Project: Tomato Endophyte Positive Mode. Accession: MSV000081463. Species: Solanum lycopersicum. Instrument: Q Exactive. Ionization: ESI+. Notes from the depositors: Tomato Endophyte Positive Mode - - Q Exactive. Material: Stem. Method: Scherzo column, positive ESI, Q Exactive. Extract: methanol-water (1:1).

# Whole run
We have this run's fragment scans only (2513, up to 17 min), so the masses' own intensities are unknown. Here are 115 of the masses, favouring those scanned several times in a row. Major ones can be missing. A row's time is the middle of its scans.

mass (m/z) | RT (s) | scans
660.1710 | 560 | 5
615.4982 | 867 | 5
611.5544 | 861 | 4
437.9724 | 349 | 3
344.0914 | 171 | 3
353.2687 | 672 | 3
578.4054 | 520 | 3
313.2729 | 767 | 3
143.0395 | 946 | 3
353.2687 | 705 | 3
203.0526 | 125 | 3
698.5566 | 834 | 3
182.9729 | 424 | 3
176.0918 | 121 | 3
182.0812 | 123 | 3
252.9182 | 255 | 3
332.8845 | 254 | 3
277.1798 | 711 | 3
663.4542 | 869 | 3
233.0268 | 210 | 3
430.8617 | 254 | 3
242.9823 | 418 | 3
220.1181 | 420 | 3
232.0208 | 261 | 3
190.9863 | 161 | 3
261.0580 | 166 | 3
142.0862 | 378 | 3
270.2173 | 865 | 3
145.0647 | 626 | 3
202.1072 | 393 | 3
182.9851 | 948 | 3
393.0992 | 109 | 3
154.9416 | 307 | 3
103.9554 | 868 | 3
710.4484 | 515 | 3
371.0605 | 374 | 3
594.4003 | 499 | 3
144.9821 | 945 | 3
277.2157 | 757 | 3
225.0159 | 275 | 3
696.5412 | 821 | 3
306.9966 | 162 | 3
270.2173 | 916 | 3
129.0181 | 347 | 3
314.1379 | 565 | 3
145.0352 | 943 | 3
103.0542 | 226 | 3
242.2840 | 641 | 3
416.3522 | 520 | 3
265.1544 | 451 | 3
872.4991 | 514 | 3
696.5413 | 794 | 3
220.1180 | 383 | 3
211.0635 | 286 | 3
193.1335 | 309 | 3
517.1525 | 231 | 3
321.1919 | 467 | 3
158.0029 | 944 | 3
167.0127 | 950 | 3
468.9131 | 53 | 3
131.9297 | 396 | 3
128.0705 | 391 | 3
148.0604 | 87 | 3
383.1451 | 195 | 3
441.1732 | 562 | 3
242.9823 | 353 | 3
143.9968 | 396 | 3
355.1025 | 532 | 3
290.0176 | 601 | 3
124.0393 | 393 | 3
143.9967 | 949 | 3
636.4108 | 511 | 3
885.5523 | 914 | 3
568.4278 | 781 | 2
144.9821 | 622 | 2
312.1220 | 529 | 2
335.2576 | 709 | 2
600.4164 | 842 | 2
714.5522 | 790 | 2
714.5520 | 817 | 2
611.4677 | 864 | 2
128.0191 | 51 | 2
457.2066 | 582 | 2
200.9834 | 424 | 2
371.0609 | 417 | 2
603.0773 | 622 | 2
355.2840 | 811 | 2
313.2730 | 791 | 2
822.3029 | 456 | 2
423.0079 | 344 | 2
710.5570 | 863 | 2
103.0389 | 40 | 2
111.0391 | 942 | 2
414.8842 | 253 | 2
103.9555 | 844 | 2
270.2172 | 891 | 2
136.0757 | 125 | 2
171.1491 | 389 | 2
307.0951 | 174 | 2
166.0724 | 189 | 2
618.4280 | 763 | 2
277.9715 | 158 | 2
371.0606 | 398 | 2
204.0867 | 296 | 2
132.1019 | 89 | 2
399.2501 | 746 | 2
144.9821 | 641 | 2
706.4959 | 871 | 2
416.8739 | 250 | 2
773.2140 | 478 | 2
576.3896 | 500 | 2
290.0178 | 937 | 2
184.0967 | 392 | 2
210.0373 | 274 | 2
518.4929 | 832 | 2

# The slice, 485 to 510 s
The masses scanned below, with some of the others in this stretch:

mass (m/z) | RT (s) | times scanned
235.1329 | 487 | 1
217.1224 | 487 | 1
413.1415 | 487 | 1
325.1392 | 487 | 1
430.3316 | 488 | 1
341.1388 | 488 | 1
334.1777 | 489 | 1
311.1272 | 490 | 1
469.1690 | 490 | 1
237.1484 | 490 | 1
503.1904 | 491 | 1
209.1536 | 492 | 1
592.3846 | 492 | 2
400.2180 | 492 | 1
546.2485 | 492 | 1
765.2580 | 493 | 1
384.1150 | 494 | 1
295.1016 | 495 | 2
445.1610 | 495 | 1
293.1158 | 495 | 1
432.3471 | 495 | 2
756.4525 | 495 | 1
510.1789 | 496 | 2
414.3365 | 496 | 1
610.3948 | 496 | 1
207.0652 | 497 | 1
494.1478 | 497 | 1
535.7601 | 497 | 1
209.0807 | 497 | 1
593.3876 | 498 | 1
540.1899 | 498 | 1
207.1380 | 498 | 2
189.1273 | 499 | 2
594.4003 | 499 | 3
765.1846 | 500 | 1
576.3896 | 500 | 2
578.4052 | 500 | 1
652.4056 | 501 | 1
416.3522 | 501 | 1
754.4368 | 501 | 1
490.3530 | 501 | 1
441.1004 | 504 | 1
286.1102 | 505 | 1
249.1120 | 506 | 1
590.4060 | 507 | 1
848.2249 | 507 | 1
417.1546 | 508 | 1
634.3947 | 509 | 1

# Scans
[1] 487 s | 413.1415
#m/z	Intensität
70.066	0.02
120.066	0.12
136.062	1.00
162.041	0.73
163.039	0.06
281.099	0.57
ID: Level 2: N6-Threonylcarbamoyladenosine | C15H20N6O8 | [M+H]+ | CC(O)C(NC(=O)Nc1ncnc2c1ncn2C1OC(CO)C(O)C1O)C(=O)O.
Peaks:
281.099: C10H13N6O4+ (*n1cnc2c(NC(=O)NC(C(=O)O)C(C)O)ncnc21)
163.039: C9H7O3+
162.041: C6H4N5O+
136.062: C5H6N5+ protonated adenine
120.066: C4H10NO3+ (*NC(C(=O)O)C(C)O)

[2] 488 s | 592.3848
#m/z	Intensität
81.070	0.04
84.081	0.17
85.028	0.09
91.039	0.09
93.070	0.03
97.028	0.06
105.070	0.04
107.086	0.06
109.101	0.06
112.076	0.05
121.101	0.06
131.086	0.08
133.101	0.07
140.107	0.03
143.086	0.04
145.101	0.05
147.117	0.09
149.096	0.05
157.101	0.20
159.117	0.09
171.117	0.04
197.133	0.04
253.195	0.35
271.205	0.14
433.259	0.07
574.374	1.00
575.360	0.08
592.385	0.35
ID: C33H54NO8+; most likely C33H53NO8 as [M+H]+. No structure assigned. Estimated probability 0.99.
Ranked candidates for C33H53NO8 [M+H]+:
CC1CNC2(OC3CC4C5CC=C6CC(OC7OC(CO)C(O)C(O)C7O)CCC6(C)C5CCC4(C)C3C2C)C(O)C1 (in silico): 15%
other: 85%
Peaks:
592.385: C33H54NO8+ precursor
575.360: C33H51O8+ (NH3 lost)
574.374: C33H52NO7+ (H2O lost)
433.259: C25H37O6+
271.205: C19H27O+
253.195: C19H25+
171.117: C13H15+
159.117: C12H15+
157.101: C12H13+
149.096: C10H13O+
147.117: C11H15+
145.101: C11H13+
133.101: C10H13+
131.086: C10H11+
121.101: C9H13+
112.076: C6H10NO+
109.101: C8H13+
107.086: C8H11+
97.028: C5H5O2+
91.039: C3H7O3+
85.028: C4H5O2+
84.081: C5H10N+

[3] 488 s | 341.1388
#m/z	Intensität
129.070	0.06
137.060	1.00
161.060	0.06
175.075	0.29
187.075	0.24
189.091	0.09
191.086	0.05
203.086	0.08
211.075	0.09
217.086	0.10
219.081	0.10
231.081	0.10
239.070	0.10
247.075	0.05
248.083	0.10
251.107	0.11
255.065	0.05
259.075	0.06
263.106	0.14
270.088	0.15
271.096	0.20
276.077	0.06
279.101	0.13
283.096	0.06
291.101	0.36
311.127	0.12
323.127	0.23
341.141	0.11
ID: The ion is C20H21O5+. Estimated probability 1.00.
Peaks:
341.141: C20H21O5+ precursor
323.127: C20H19O4+ (H2O lost)
311.127: C19H19O4+ (CH2O lost)
291.101: C19H15O3+
283.096: C17H15O4+ (C3H6O lost)
279.101: C18H15O3+ (C2H6O2 lost)
271.096: C16H15O4+ (C4H6O lost)
270.088: C16H14O4+•
263.106: C18H15O2+ (C2H6O3 lost)
259.075: C18H11O2+
255.065: C15H11O4+ (C5H10O lost)
251.107: C17H15O2+ (C3H6O3 lost)
247.075: C17H11O2+
239.070: C15H11O3+
231.081: C17H11O+
219.081: C16H11O+
217.086: C13H13O3+
211.075: C14H11O2+
203.086: C16H11+
191.086: C15H11+
189.091: C12H13O2+
187.075: C12H11O2+
175.075: C11H11O2+
161.060: C10H9O2+
137.060: C8H9O2+
129.070: C10H9+

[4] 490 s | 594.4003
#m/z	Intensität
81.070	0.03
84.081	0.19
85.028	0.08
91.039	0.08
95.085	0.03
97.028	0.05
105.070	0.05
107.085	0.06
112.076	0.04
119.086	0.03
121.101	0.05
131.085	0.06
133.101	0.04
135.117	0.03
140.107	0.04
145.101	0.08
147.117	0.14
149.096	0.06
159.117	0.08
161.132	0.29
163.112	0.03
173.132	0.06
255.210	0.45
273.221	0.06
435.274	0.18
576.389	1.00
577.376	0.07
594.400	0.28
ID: C33H56NO8+; most likely C33H55NO8 as [M+H]+. No structure assigned. Estimated probability 0.97.
Ranked candidates for C33H55NO8 [M+H]+:
CC1CNC2(OC3CC4C5CCC6CC(OC7OC(CO)C(O)C(O)C7O)CCC6(C)C5CCC4(C)C3C2C)C(O)C1 (in silico): 12%
other: 88%
Peaks:
594.400: C33H56NO8+ precursor
576.389: C33H54NO7+ (H2O lost)
435.274: C25H39O6+
273.221: C19H29O+
255.210: C19H27+
173.132: C13H17+
161.132: C12H17+
159.117: C12H15+
149.096: C10H13O+
147.117: C11H15+
145.101: C11H13+
133.101: C10H13+
131.085: C10H11+
121.101: C9H13+
112.076: C6H10NO+
107.085: C8H11+
105.070: C8H9+
97.028: C5H5O2+
91.039: C3H7O3+
85.028: C4H5O2+
84.081: C5H10N+

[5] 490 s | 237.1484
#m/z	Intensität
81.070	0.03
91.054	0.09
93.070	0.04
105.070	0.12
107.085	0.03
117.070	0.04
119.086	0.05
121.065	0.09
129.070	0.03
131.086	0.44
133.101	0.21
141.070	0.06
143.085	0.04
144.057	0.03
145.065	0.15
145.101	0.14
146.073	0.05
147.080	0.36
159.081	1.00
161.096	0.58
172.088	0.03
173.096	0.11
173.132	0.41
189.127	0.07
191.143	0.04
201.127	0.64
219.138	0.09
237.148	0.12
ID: The ion is C14H21O3+. Estimated probability 1.00.
Peaks:
237.148: C14H21O3+ precursor
219.138: C14H19O2+ (H2O lost)
201.127: C14H17O+ (2 H2O lost)
189.127: C13H17O+ (CH4O2 lost)
173.132: C13H17+ (CH2O2 + H2O lost)
173.096: C12H13O+
161.096: C11H13O+ (C3H8O2 lost)
159.081: C11H11O+
147.080: C10H11O+ (C4H10O2 lost)
145.101: C11H13+ (C3H8O3 lost)
143.085: C11H11+
141.070: C11H9+
133.101: C10H13+
131.086: C10H11+
121.065: C8H9O+
119.086: C9H11+
117.070: C9H9+
105.070: C8H9+
91.054: C7H7+

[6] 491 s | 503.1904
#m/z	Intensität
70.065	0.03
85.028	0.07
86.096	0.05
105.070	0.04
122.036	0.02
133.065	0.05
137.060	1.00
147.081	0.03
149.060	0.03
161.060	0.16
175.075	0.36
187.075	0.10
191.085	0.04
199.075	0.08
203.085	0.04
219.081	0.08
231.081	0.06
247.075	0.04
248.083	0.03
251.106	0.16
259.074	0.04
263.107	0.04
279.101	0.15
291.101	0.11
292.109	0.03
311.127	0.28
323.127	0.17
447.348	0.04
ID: The ion is C26H31O10+. Estimated probability 1.00.
Peaks:
323.127: C20H19O4+
311.127: C19H19O4+
291.101: C19H15O3+
279.101: C18H15O3+
251.106: C17H15O2+
231.081: C17H11O+
219.081: C16H11O+
199.075: C13H11O2+
191.085: C15H11+
187.075: C12H11O2+
175.075: C11H11O2+
161.060: C10H9O2+
137.060: C8H9O2+
133.065: C9H9O+
105.070: C8H9+
85.028: C4H5O2+

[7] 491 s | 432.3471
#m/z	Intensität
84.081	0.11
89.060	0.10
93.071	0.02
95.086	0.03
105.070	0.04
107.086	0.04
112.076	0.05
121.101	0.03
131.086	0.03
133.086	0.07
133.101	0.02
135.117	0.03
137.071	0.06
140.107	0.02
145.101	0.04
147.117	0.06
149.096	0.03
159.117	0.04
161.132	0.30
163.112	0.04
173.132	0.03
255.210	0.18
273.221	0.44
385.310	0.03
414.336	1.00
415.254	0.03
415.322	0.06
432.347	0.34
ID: C27H46NO3+; most likely C27H45NO3 as [M+H]+. No structure assigned. Estimated probability 0.97.
Ranked candidates for C27H45NO3 [M+H]+:
CC1CNC2(OC3CC4C5CCC6CC(O)CCC6(C)C5CCC4(C)C3C2C)C(O)C1: 10%
other: 90%
Peaks:
432.347: C27H46NO3+ precursor
415.322: C27H43O3+ (NH3 lost)
414.336: C27H44NO2+ (H2O lost)
273.221: C19H29O+
255.210: C19H27+
161.132: C12H17+
159.117: C12H15+
147.117: C11H15+
112.076: C6H10NO+
84.081: C5H10N+

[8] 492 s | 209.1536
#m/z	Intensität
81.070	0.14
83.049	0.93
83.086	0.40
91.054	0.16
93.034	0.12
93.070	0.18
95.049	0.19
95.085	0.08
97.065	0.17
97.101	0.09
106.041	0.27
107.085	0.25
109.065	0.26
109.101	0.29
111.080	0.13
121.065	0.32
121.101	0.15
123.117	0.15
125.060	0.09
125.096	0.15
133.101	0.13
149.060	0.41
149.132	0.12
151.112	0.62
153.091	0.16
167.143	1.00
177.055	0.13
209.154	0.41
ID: The ion is C13H21O2+. Possibly formed in the source. Estimated probability 1.00.
Peaks:
209.154: C13H21O2+ precursor
167.143: C11H19O+ (C2H2O lost)
153.091: C9H13O2+ (C4H8 lost)
151.112: C10H15O+ (C3H6O lost)
149.132: C11H17+ (C2H4O2 lost)
133.101: C10H13+ (C3H8O2 lost)
125.096: C8H13O+ (C5H8O lost)
125.060: C7H9O2+ (C6H12 lost)
123.117: C9H15+ (C4H6O2 lost)
121.101: C9H13+ (C4H8O2 lost)
121.065: C8H9O+ (C5H12O lost)
111.080: C7H11O+ (C6H10O lost)
109.101: C8H13+
109.065: C7H9O+
107.085: C8H11+
106.041: C7H6O+•
97.101: C7H13+
97.065: C6H9O+
95.085: C7H11+
95.049: C6H7O+
93.070: C7H9+
93.034: C6H5O+
91.054: C7H7+
83.086: C6H11+
83.049: C5H7O+
81.070: C6H9+

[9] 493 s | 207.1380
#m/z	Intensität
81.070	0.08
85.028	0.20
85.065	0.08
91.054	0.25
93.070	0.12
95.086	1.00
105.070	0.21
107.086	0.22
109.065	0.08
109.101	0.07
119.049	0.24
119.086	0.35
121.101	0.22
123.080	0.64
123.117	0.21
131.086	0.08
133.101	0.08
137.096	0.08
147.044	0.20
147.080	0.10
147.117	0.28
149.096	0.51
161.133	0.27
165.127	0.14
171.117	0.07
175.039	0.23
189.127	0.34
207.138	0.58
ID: The ion is C13H19O2+. Estimated probability 1.00.
Ranked candidates for C13H18O2 [M+H]+:
4-Oxo-b-ionone, CC(=O)C=CC1=C(C)C(=O)CCC1(C)C: 8%
3,5,5-trimethyl-4-[(E)-3-oxobut-1-enyl]cyclohex-2-en-1-one, CC(=O)C=CC1C(C)=CC(=O)CC1(C)C: 5%
other: 87%
Peaks:
207.138: C13H19O2+ precursor
189.127: C13H17O+ (H2O lost)
171.117: C13H15+ (2 H2O lost)
165.127: C11H17O+ (C2H2O lost)
161.133: C12H17+ (CH2O2 lost)
149.096: C10H13O+ (C3H6O lost)
147.117: C11H15+ (C2H4O2 lost)
147.080: C10H11O+ (C3H8O lost)
137.096: C9H13O+ (C4H6O lost)
133.101: C10H13+ (C3H6O2 lost)
131.086: C10H11+ (C3H8O2 lost)
123.117: C9H15+ (C4H4O2 lost)
123.080: C8H11O+ (C5H8O lost)
121.101: C9H13+ (C4H6O2 lost)
119.086: C9H11+ (C4H8O2 lost)
119.049: C8H7O+ (C5H12O lost)
109.101: C8H13+ (C5H6O2 lost)
109.065: C7H9O+ (C6H10O lost)
107.086: C8H11+
105.070: C8H9+
95.086: C7H11+
93.070: C7H9+
91.054: C7H7+
85.065: C5H9O+
85.028: C4H5O2+
81.070: C6H9+

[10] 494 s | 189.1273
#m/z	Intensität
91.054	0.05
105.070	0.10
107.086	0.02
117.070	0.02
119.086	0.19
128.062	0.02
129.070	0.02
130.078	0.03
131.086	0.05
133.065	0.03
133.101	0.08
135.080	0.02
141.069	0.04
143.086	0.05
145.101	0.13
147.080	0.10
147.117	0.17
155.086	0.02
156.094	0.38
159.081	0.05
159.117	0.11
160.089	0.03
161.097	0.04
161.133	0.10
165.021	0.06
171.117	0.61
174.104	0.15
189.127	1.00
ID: The ion is C13H17O+. Estimated probability 1.00.
Peaks:
189.127: C13H17O+ precursor
174.104: C12H14O+•
171.117: C13H15+ (H2O lost)
161.133: C12H17+ (CO lost)
161.097: C11H13O+ (C2H4 lost)
159.117: C12H15+ (CH2O lost)
159.081: C11H11O+ (C2H6 lost)
156.094: C12H12+•
147.117: C11H15+ (C2H2O lost)
147.080: C10H11O+ (C3H6 lost)
145.101: C11H13+ (C2H4O lost)
143.086: C11H11+ (C2H6O lost)
141.069: C11H9+
133.101: C10H13+ (C3H4O lost)
133.065: C9H9O+ (C4H8 lost)
131.086: C10H11+ (C3H6O lost)
119.086: C9H11+ (C4H6O lost)
105.070: C8H9+ (C5H8O lost)
91.054: C7H7+ (C6H10O lost)

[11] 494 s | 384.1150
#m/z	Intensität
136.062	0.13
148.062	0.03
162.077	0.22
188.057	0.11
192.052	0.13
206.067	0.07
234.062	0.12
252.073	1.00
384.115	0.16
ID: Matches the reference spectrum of S-N6-succinyladenosine. Formula C14H17N5O8, ion [M+H]+, structure O=C(O)CC(Nc1ncnc2c1ncn2C1OC(CO)C(O)C1O)C(=O)O.
Peaks:
384.115: C14H18N5O8+ precursor
252.073: C9H10N5O4+ (*n1cnc2c(NC(CC(=O)O)C(=O)O)ncnc21)
234.062: C9H8N5O3+
206.067: C8H8N5O2+
192.052: C7H6N5O2+
188.057: C8H6N5O+
162.077: C7H8N5+
148.062: C6H6N5+
136.062: C5H6N5+ protonated adenine

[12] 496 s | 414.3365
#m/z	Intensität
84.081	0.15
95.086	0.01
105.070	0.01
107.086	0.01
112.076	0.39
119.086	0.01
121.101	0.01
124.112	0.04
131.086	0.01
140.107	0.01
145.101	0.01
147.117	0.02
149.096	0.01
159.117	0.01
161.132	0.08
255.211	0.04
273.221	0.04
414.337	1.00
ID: Appears at about the same time as scan 7, and the two masses fit one molecule, C27H45NO3, as [M+H]+ there and [M+H-H2O]+ here. So this ion is probably C27H44NO2+.
Peaks:
414.337: C27H44NO2+ precursor
273.221: C19H29O+
255.211: C19H27+
161.132: C12H17+
147.117: C11H15+
124.112: C8H14N+
112.076: C6H10NO+
84.081: C5H10N+

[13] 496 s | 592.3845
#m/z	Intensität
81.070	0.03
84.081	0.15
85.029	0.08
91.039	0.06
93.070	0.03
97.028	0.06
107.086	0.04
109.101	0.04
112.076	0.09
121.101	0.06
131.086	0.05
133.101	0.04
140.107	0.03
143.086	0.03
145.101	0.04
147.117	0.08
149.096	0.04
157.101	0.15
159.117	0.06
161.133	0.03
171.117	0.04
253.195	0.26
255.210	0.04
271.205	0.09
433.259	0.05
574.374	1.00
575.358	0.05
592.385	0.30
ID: C33H54NO8+; most likely C33H53NO8 as [M+H]+. No structure assigned. Estimated probability 0.99.
Ranked candidates for C33H53NO8 [M+H]+:
CC1CNC2(OC3CC4C5CC=C6CC(OC7OC(CO)C(O)C(O)C7O)CCC6(C)C5CCC4(C)C3C2C)C(O)C1 (in silico): 15%
other: 85%
Peaks:
592.385: C33H54NO8+ precursor
575.358: C33H51O8+ (NH3 lost)
574.374: C33H52NO7+ (H2O lost)
433.259: C25H37O6+
271.205: C19H27O+
255.210: C19H27+
253.195: C19H25+
159.117: C12H15+
157.101: C12H13+
147.117: C11H15+
145.101: C11H13+
133.101: C10H13+
131.086: C10H11+
121.101: C9H13+
112.076: C6H10NO+
109.101: C8H13+
107.086: C8H11+
97.028: C5H5O2+
91.039: C3H7O3+
85.029: C4H5O2+
84.081: C5H10N+

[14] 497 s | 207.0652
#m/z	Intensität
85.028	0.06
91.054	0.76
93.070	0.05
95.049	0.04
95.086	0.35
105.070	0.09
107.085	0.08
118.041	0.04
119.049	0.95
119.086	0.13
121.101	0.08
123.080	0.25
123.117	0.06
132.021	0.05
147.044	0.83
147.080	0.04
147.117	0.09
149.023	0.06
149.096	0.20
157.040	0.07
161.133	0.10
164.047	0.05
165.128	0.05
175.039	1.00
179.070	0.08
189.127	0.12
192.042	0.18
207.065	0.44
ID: The ion is C11H11O4+. Possibly formed in the source. Estimated probability 1.00.
Peaks:
207.065: C11H11O4+ precursor
192.042: C10H8O4+•
179.070: C10H11O3+ (CO lost)
175.039: C10H7O3+ (CH4O lost)
149.023: C8H5O3+ (C3H6O lost)
147.044: C9H7O2+ (C2H4O2 lost)
123.080: C8H11O+ (C3O3 lost)
119.086: C9H11+ (C2O4 lost)
119.049: C8H7O+ (C3H4O3 lost)
107.085: C8H11+ (C3O4 lost)
105.070: C8H9+
93.070: C7H9+
91.054: C7H7+
85.028: C4H5O2+

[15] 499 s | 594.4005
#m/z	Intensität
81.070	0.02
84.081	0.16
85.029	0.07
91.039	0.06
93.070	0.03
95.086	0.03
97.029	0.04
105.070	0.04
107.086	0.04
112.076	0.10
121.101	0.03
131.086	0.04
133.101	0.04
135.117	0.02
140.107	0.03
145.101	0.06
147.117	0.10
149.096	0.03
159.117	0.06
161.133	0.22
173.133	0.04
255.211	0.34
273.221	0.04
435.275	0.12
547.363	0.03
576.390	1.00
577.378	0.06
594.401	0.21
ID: C33H56NO8+; most likely C33H55NO8 as [M+H]+. No structure assigned. Estimated probability 0.97. Class: Steroids and steroid derivatives.
Ranked candidates for C33H55NO8 [M+H]+:
CC1CNC2(OC3CC4C5CCC6CC(OC7OC(CO)C(O)C(O)C7O)CCC6(C)C5CCC4(C)C3C2C)C(O)C1 (in silico): 12%
other: 88%
Peaks:
594.401: C33H56NO8+ precursor
576.390: C33H54NO7+ (H2O lost)
435.275: C25H39O6+
255.211: C19H27+
173.133: C13H17+
161.133: C12H17+
159.117: C12H15+
147.117: C11H15+
145.101: C11H13+
131.086: C10H11+
112.076: C6H10NO+
105.070: C8H9+
91.039: C3H7O3+
85.029: C4H5O2+
84.081: C5H10N+

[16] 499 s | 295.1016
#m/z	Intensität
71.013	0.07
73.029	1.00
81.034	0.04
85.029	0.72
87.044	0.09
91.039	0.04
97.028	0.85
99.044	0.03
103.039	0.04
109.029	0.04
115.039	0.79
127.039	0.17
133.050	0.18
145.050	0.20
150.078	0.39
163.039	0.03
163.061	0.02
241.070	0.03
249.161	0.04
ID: Best ion formula, uncertain: C11H19O9+. Estimated probability 0.90.
Ranked candidates for C11H20O10 [M+H-H2O]+:
Vicianose, OC1COC(OCC2OC(O)C(O)C(O)C2O)C(O)C1O: 29%
other: 71%
Peaks:
145.050: C6H9O4+
133.050: C5H9O4+
127.039: C6H7O3+
115.039: C5H7O3+
109.029: C6H5O2+
97.028: C5H5O2+
91.039: C3H7O3+
87.044: C4H7O2+
85.029: C4H5O2+
73.029: C3H5O2+
71.013: C3H3O2+

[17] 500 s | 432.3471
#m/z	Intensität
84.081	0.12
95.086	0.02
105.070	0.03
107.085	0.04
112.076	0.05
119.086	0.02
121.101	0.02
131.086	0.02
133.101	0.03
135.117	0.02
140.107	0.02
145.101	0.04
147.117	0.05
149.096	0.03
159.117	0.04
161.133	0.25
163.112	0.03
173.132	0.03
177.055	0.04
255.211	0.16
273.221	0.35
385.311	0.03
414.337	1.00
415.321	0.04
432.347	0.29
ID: C27H46NO3+; most likely C27H45NO3 as [M+H]+. No structure assigned. Estimated probability 0.98. Class: Steroids and steroid derivatives.
Ranked candidates for C27H45NO3 [M+H]+:
CC1CNC2(OC3CC4C5CCC6CC(O)CCC6(C)C5CCC4(C)C3C2C)C(O)C1: 10%
other: 90%
Peaks:
432.347: C27H46NO3+ precursor
414.337: C27H44NO2+ (H2O lost)
273.221: C19H29O+
255.211: C19H27+
161.133: C12H17+
159.117: C12H15+
147.117: C11H15+
112.076: C6H10NO+
84.081: C5H10N+

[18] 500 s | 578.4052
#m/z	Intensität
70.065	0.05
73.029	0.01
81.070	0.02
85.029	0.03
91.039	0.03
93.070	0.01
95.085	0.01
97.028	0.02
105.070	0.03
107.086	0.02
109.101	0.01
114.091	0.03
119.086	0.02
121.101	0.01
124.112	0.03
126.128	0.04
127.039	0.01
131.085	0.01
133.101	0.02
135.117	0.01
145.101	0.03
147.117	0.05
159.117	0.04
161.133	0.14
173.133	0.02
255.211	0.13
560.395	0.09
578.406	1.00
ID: The ion is C33H56NO7+. Estimated probability 1.00. Class: Steroids and steroid derivatives.
Peaks:
578.406: C33H56NO7+ precursor
560.395: C33H54NO6+ (H2O lost)
255.211: C19H27+
173.133: C13H17+
161.133: C12H17+
159.117: C12H15+
147.117: C11H15+
145.101: C11H13+
135.117: C10H15+
133.101: C10H13+
131.085: C10H11+
127.039: C6H7O3+
126.128: C8H16N+
124.112: C8H14N+
121.101: C9H13+
119.086: C9H11+
114.091: C6H12NO+
109.101: C8H13+
107.086: C8H11+
105.070: C8H9+
97.028: C5H5O2+
95.085: C7H11+
93.070: C7H9+
91.039: C3H7O3+
85.029: C4H5O2+
81.070: C6H9+
73.029: C3H5O2+
70.065: C4H8N+

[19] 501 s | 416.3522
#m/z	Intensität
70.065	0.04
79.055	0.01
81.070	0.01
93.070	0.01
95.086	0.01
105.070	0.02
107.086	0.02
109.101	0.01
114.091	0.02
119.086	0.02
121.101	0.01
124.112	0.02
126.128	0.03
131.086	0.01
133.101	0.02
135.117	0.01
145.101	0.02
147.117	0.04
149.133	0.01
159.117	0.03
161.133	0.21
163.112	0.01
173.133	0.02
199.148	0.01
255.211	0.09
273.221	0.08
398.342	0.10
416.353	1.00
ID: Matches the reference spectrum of Tomatidine. Formula C27H45NO2, ion [M+H]+, structure CC1CCC2(NC1)OC1CC3C4CCC5CC(O)CCC5(C)C4CCC3(C)C1C2C.
Peaks:
416.353: C27H46NO2+ precursor
398.342: C27H44NO+ (H2O lost)
273.221: C19H29O+
255.211: C19H27+
199.148: C15H19+
173.133: C13H17+
163.112: C11H15O+
161.133: C12H17+
159.117: C12H15+
149.133: C11H17+
147.117: C11H15+
145.101: C11H13+
135.117: C10H15+
133.101: C10H13+
131.086: C10H11+
126.128: C8H16N+
124.112: C8H14N+
121.101: C9H13+
119.086: C9H11+
114.091: C6H12NO+
109.101: C8H13+
107.086: C8H11+
105.070: C8H9+
95.086: C7H11+
93.070: C7H9+
81.070: C6H9+
79.055: C6H7+
70.065: C4H8N+

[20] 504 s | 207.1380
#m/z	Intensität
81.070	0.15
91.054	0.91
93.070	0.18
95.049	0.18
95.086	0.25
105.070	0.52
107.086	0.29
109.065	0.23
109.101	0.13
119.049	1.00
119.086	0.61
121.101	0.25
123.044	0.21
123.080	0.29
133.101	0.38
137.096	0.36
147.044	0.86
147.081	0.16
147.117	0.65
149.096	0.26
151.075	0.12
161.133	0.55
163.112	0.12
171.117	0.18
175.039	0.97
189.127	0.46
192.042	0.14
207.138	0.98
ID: The ion is C13H19O2+. Estimated probability 1.00.
Peaks:
207.138: C13H19O2+ precursor
189.127: C13H17O+ (H2O lost)
171.117: C13H15+ (2 H2O lost)
163.112: C11H15O+ (C2H4O lost)
161.133: C12H17+ (CH2O2 lost)
151.075: C9H11O2+ (C4H8 lost)
149.096: C10H13O+ (C3H6O lost)
147.117: C11H15+ (C2H4O2 lost)
147.081: C10H11O+ (C3H8O lost)
137.096: C9H13O+ (C4H6O lost)
133.101: C10H13+ (C3H6O2 lost)
123.080: C8H11O+ (C5H8O lost)
123.044: C7H7O2+ (C6H12 lost)
121.101: C9H13+ (C4H6O2 lost)
119.086: C9H11+ (C4H8O2 lost)
119.049: C8H7O+ (C5H12O lost)
109.101: C8H13+ (C5H6O2 lost)
109.065: C7H9O+ (C6H10O lost)
107.086: C8H11+
105.070: C8H9+
95.086: C7H11+
95.049: C6H7O+
93.070: C7H9+
91.054: C7H7+
81.070: C6H9+

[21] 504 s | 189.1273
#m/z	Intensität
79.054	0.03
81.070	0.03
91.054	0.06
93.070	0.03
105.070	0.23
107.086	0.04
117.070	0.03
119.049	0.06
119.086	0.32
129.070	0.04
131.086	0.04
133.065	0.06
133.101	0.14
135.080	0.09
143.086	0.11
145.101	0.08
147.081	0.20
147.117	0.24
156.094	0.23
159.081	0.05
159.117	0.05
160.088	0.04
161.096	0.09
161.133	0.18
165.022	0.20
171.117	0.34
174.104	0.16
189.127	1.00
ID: The ion is C13H17O+. Estimated probability 1.00.
Peaks:
189.127: C13H17O+ precursor
174.104: C12H14O+•
171.117: C13H15+ (H2O lost)
161.133: C12H17+ (CO lost)
161.096: C11H13O+ (C2H4 lost)
160.088: C11H12O+•
159.117: C12H15+ (CH2O lost)
159.081: C11H11O+ (C2H6 lost)
156.094: C12H12+•
147.117: C11H15+ (C2H2O lost)
147.081: C10H11O+ (C3H6 lost)
145.101: C11H13+ (C2H4O lost)
143.086: C11H11+ (C2H6O lost)
135.080: C9H11O+ (C4H6 lost)
133.101: C10H13+ (C3H4O lost)
133.065: C9H9O+ (C4H8 lost)
131.086: C10H11+ (C3H6O lost)
129.070: C10H9+ (C3H8O lost)
119.086: C9H11+ (C4H6O lost)
119.049: C8H7O+ (C5H10 lost)
117.070: C9H9+ (C4H8O lost)
107.086: C8H11+ (C5H6O lost)
105.070: C8H9+ (C5H8O lost)
93.070: C7H9+ (C6H8O lost)
91.054: C7H7+ (C6H10O lost)
81.070: C6H9+
79.054: C6H7+

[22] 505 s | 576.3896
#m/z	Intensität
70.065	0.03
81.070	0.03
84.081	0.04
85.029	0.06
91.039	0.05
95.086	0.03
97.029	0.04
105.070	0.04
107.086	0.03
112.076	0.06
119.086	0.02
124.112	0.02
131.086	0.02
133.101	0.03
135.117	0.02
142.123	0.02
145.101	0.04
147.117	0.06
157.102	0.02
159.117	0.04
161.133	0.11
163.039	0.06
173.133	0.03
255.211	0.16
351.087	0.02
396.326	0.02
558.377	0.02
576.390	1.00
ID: This mass peaks at the same time as that of scan 4, and together they fit one molecule, C33H55NO8, as [M+H]+ there and [M+H-H2O]+ here. That would make the ion C33H54NO7+.
Peaks:
576.390: C33H54NO7+ precursor
558.377: C33H52NO6+ (H2O lost)
396.326: C27H42NO+
255.211: C19H27+
173.133: C13H17+
163.039: C9H7O3+
161.133: C12H17+
159.117: C12H15+
157.102: C12H13+
147.117: C11H15+
145.101: C11H13+
142.123: C8H16NO+
135.117: C10H15+
133.101: C10H13+
131.086: C10H11+
124.112: C8H14N+
119.086: C9H11+
112.076: C6H10NO+
107.086: C8H11+
105.070: C8H9+
97.029: C5H5O2+
95.086: C7H11+
91.039: C3H7O3+
85.029: C4H5O2+
84.081: C5H10N+
81.070: C6H9+
70.065: C4H8N+

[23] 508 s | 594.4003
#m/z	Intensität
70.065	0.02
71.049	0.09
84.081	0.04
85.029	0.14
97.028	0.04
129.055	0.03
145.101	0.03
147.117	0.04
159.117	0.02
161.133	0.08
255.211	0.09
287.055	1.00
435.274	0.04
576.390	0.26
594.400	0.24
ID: The ion is C33H56NO8+. Estimated probability 0.91. Class: Steroids and steroid derivatives.
Peaks:
594.400: C33H56NO8+ precursor
576.390: C33H54NO7+ (H2O lost)
287.055: C15H11O6+
255.211: C19H27+
161.133: C12H17+
147.117: C11H15+
85.029: C4H5O2+
71.049: C4H7O+

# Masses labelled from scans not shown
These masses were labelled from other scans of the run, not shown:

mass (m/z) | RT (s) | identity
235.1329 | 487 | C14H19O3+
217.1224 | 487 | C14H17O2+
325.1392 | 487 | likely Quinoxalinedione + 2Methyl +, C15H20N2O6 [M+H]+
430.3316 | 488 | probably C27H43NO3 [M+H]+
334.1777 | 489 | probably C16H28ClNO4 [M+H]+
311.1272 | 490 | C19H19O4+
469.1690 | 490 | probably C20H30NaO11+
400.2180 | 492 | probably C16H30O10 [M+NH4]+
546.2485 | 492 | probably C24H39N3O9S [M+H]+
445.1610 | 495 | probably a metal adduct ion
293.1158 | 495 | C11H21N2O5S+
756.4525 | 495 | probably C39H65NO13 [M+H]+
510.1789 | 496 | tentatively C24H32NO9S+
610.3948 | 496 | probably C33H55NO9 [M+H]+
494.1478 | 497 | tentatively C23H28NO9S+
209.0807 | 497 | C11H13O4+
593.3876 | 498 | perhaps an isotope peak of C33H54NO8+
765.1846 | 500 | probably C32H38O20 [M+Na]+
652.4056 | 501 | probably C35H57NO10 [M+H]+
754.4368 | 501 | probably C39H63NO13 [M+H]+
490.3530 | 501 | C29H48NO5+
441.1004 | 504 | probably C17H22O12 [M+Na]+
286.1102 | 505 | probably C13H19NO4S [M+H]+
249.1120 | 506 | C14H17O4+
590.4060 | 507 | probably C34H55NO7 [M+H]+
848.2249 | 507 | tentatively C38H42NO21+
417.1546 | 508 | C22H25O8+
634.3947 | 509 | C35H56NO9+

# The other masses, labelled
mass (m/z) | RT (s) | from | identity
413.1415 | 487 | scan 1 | putatively N6-Threonylcarbamoyladenosine, C15H20N6O8 [M+H]+
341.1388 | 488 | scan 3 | C20H21O5+
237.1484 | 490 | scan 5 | C14H21O3+
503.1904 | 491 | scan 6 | C26H31O10+
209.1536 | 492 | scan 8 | C13H21O2+
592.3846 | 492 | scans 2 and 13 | probably C33H53NO8 [M+H]+
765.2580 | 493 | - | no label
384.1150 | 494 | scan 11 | putatively S-N6-succinyladenosine, C14H17N5O8 [M+H]+
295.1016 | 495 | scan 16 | tentatively C11H19O9+
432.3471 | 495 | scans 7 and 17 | probably C27H45NO3 [M+H]+
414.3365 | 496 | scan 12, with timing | probably [M+H-H2O]+ of the molecule that gives 432.3471 (C27H45NO3)
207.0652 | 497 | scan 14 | C11H11O4+
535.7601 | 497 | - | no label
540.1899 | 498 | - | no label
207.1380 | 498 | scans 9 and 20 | C13H19O2+
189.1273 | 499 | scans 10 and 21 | C13H17O+
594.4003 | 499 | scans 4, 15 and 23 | probably C33H55NO8 [M+H]+
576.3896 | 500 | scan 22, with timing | probably [M+H-H2O]+ of the molecule that gives 594.4003 (C33H55NO8)
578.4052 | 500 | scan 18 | C33H56NO7+
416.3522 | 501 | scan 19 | putatively Tomatidine, C27H45NO2 [M+H]+

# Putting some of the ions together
- At 495 s, 2 masses probably come from one molecule, C27H45NO3: 432.3471 [M+H]+ and 414.3365 [M+H-H2O]+.
- At 499 s, 2 masses probably come from one molecule, C33H55NO8: 594.4003 [M+H]+ and 576.3896 [M+H-H2O]+.